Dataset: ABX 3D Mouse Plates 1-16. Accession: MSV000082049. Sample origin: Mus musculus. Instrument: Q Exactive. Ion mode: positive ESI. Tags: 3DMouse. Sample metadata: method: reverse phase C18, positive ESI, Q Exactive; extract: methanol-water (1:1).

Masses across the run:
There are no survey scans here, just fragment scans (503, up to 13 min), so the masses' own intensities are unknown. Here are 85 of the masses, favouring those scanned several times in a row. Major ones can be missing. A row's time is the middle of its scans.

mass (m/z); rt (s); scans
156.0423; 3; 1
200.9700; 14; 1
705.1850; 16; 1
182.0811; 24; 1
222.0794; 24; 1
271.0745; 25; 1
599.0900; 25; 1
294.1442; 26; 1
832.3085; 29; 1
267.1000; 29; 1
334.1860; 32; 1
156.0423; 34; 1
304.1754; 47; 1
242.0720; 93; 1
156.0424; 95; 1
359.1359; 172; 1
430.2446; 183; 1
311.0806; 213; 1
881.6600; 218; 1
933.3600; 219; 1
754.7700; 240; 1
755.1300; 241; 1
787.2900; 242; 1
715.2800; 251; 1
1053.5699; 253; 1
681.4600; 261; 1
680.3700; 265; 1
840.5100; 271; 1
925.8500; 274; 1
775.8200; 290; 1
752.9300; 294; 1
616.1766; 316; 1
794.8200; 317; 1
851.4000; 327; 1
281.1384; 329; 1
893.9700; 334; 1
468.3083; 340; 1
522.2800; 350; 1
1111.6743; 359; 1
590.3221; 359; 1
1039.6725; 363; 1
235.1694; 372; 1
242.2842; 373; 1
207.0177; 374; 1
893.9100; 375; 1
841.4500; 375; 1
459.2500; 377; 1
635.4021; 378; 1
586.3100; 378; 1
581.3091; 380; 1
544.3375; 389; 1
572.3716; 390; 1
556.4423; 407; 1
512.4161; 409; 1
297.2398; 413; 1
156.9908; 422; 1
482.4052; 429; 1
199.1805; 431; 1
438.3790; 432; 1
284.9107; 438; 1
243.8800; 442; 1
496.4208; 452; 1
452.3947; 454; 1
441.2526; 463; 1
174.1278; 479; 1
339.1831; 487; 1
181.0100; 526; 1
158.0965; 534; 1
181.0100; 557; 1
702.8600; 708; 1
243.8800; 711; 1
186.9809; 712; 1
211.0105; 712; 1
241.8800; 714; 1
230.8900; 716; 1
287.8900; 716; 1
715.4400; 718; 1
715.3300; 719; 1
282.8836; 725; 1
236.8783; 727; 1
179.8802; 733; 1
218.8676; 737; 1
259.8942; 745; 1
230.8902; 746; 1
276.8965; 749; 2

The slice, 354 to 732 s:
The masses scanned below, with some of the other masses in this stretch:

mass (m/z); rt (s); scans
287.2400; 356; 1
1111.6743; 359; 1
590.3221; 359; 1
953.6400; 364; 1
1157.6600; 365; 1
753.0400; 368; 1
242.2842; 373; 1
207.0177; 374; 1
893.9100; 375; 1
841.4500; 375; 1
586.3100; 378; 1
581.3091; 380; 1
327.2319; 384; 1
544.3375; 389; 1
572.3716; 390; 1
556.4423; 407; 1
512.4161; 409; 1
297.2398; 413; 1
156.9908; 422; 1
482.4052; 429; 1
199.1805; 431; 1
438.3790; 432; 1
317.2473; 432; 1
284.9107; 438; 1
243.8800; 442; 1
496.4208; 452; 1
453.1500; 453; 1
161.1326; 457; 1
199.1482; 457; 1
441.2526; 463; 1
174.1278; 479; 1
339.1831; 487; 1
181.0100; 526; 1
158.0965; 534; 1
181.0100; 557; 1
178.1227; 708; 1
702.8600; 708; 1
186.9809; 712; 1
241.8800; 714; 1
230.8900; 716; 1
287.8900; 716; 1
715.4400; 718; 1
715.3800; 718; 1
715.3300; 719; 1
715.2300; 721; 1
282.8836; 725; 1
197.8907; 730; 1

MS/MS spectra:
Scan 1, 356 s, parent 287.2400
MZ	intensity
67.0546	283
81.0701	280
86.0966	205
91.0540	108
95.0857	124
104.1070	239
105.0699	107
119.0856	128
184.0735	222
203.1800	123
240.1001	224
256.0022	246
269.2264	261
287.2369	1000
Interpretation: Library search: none. No confident formula. By mass alone: 104.1070 C5H14NO+, 86.0966 C5H12N+, 81.0701 C6H9+, 67.0546 C5H7+.

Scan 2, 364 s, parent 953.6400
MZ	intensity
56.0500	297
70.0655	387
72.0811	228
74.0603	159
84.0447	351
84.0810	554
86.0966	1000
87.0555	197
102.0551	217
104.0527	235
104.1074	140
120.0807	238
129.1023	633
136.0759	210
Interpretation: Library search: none. No confident formula. By mass alone: 136.0759 C8H10NO+, 129.1023 C6H13N2O+, 120.0807 C8H10N+, 104.1074 C5H14NO+, 102.0551 C4H8NO2+, 87.0555 C3H7N2O+, 86.0966 C5H12N+, 84.0810 C5H10N+, 84.0447 C4H6NO+, 74.0603 C3H8NO+, 72.0811 C4H10N+, 70.0655 C4H8N+, 56.0500 C3H6N+.

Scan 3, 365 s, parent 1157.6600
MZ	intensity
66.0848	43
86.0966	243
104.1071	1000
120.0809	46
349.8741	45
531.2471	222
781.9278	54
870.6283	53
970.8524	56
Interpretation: Tentatively the lipid LPC 22:6 (C30H50NO7P, [2M+Na]+). This ion alone may not settle the call. (p = 0.64).
Annotated peaks: 86.0966 C5H12N+; 104.1071 C5H14NO+; 120.0809 C8H10N+

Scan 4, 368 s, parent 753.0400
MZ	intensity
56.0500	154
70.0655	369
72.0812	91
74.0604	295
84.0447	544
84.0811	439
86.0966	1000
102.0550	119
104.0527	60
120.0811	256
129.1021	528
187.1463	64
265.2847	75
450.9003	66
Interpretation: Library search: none. No confident formula. By mass alone: 129.1021 C6H13N2O+, 120.0811 C8H10N+, 102.0550 C4H8NO2+, 86.0966 C5H12N+, 84.0811 C5H10N+, 84.0447 C4H6NO+, 74.0604 C3H8NO+, 72.0812 C4H10N+, 70.0655 C4H8N+, 56.0500 C3H6N+.

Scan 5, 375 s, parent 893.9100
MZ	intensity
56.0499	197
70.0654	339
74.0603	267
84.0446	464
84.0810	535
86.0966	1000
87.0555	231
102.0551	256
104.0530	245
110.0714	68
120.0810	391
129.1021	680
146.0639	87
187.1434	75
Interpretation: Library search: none. No confident formula. By mass alone: 129.1021 C6H13N2O+, 120.0810 C8H10N+, 110.0714 C5H8N3+, 102.0551 C4H8NO2+, 87.0555 C3H7N2O+, 86.0966 C5H12N+, 84.0810 C5H10N+, 84.0446 C4H6NO+, 74.0603 C3H8NO+, 70.0654 C4H8N+, 56.0499 C3H6N+.

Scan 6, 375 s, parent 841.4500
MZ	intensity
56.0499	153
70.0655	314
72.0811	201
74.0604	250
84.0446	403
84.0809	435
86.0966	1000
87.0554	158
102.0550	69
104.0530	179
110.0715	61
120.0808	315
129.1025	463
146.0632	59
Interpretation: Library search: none. No confident formula. By mass alone: 129.1025 C6H13N2O+, 120.0808 C8H10N+, 110.0715 C5H8N3+, 102.0550 C4H8NO2+, 87.0554 C3H7N2O+, 86.0966 C5H12N+, 84.0809 C5H10N+, 84.0446 C4H6NO+, 74.0604 C3H8NO+, 72.0811 C4H10N+, 70.0655 C4H8N+, 56.0499 C3H6N+.

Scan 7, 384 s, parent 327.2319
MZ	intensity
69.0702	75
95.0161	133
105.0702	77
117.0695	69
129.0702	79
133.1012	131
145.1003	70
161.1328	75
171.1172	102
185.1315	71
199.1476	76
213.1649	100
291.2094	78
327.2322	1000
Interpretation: Ion formula C22H31O2+; adduct and structure open. (p = 0.96).
Annotated peaks: 69.0702 C5H9+; 105.0702 C8H9+; 117.0695 C9H9+; 129.0702 C10H9+ (C12H22O2 lost); 133.1012 C10H13+ (C12H18O2 lost); 161.1328 C12H17+ (C10H14O2 lost); 171.1172 C13H15+ (C9H16O2 lost); 199.1476 C15H19+ (C7H12O2 lost); 213.1649 C16H21+ (C6H10O2 lost); 327.2322 C22H31O2+ precursor

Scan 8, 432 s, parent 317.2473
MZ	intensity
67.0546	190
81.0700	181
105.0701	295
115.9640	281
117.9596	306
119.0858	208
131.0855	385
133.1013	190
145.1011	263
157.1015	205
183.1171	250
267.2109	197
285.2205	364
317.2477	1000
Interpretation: Tentatively the lipid FA 20:4;O methyl ester (C21H34O3, [M+H-H2O]+). (p = 0.53).
Annotated peaks: 67.0546 C5H7+; 81.0700 C6H9+; 105.0701 C8H9+; 119.0858 C9H11+ (C12H22O2 lost); 131.0855 C10H11+ (C11H22O2 lost); 133.1013 C10H13+ (C11H20O2 lost); 145.1011 C11H13+ (C10H20O2 lost); 157.1015 C12H13+ (C9H20O2 lost); 267.2109 C20H27+; 285.2205 C20H29O+ (CH4O lost); 317.2477 C21H33O2+ precursor

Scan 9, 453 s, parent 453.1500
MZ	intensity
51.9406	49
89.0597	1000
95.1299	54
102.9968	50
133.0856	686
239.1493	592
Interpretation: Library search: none. Tentative formulas, best first: C23H26NaO8+ 0.09. By mass alone: 89.0597 C4H9O2+.

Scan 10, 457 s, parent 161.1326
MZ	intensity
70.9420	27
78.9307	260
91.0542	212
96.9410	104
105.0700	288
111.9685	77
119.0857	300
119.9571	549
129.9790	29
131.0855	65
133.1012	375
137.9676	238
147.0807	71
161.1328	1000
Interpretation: Ion formula C12H17+; adduct and structure open. This scan alone may not settle the call.

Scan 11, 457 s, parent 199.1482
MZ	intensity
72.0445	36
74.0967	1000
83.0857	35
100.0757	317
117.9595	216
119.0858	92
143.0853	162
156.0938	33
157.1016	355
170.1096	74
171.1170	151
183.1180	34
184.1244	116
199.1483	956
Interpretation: Ion formula C15H19+; adduct and structure open.

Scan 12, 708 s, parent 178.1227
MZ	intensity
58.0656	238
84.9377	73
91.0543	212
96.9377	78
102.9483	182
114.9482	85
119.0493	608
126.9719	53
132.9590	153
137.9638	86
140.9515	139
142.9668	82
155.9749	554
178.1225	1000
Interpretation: Ion formula C11H16NO+; adduct and structure open.

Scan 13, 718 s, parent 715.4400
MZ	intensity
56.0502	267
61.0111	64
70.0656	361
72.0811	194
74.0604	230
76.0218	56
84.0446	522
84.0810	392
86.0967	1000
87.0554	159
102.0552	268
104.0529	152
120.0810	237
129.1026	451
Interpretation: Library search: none. No confident formula. By mass alone: 129.1026 C6H13N2O+, 120.0810 C8H10N+, 102.0552 C4H8NO2+, 87.0554 C3H7N2O+, 86.0967 C5H12N+, 84.0810 C5H10N+, 84.0446 C4H6NO+, 74.0604 C3H8NO+, 72.0811 C4H10N+, 70.0656 C4H8N+, 56.0502 C3H6N+.

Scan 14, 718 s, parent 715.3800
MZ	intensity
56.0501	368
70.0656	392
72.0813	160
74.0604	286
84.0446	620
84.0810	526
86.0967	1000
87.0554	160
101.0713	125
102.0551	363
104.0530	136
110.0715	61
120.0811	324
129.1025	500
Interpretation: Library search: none. No confident formula. By mass alone: 129.1025 C6H13N2O+, 120.0811 C8H10N+, 110.0715 C5H8N3+, 102.0551 C4H8NO2+, 101.0713 C4H9N2O+, 87.0554 C3H7N2O+, 86.0967 C5H12N+, 84.0810 C5H10N+, 84.0446 C4H6NO+, 74.0604 C3H8NO+, 72.0813 C4H10N+, 70.0656 C4H8N+, 56.0501 C3H6N+.

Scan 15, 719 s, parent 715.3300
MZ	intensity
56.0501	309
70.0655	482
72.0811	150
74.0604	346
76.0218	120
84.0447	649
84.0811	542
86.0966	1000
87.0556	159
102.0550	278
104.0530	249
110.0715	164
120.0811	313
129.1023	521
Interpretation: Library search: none. No confident formula. By mass alone: 129.1023 C6H13N2O+, 120.0811 C8H10N+, 110.0715 C5H8N3+, 102.0550 C4H8NO2+, 87.0556 C3H7N2O+, 86.0966 C5H12N+, 84.0811 C5H10N+, 84.0447 C4H6NO+, 74.0604 C3H8NO+, 72.0811 C4H10N+, 70.0655 C4H8N+, 56.0501 C3H6N+.

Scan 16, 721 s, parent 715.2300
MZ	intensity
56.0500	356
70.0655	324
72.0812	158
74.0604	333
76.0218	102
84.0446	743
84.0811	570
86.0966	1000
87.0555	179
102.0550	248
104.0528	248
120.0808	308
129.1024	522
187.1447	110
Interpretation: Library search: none. No confident formula. By mass alone: 129.1024 C6H13N2O+, 120.0808 C8H10N+, 102.0550 C4H8NO2+, 87.0555 C3H7N2O+, 86.0966 C5H12N+, 84.0811 C5H10N+, 84.0446 C4H6NO+, 74.0604 C3H8NO+, 72.0812 C4H10N+, 70.0655 C4H8N+, 56.0500 C3H6N+.

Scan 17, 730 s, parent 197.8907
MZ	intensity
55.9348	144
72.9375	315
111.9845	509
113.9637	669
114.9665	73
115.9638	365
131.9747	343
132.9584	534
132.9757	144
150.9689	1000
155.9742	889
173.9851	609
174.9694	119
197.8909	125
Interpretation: Likely inorganic or metal-containing ion. (p = 0.80)

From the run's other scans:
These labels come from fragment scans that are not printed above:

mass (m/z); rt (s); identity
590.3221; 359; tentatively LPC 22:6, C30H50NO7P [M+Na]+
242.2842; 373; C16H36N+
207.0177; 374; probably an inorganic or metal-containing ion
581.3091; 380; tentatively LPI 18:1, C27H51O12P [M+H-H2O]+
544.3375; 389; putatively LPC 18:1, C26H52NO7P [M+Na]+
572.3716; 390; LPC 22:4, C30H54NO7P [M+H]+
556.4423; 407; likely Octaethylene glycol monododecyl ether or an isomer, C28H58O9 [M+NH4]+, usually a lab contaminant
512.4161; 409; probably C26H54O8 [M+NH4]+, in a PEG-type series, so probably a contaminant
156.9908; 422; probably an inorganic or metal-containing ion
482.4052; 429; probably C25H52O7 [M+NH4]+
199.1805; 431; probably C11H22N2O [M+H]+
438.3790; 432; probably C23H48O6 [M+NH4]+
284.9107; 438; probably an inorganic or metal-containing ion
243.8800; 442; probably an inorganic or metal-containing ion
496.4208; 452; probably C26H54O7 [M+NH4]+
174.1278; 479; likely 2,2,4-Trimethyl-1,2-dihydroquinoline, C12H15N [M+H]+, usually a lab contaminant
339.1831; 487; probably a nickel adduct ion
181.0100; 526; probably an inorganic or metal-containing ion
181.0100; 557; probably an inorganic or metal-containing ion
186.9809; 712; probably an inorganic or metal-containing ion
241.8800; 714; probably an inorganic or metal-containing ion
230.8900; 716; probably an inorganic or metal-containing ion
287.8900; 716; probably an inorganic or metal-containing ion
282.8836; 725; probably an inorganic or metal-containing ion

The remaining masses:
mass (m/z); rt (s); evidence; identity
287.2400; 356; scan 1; no label
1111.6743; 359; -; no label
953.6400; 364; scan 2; no label
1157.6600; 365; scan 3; tentatively LPC 22:6, C30H50NO7P [2M+Na]+
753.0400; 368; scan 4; no label
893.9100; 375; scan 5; no label
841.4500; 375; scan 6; no label
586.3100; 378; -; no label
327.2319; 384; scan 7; C22H31O2+
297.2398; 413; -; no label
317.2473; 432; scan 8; tentatively FA 20:4;O methyl ester, C21H34O3 [M+H-H2O]+
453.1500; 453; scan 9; no label
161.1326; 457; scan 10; probably C12H17+
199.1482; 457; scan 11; probably C15H19+
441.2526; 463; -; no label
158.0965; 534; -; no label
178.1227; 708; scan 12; probably C11H16NO+
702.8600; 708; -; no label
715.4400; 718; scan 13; no label
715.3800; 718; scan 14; no label
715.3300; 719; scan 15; no label
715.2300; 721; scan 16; no label
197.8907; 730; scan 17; probably an inorganic or metal-containing ion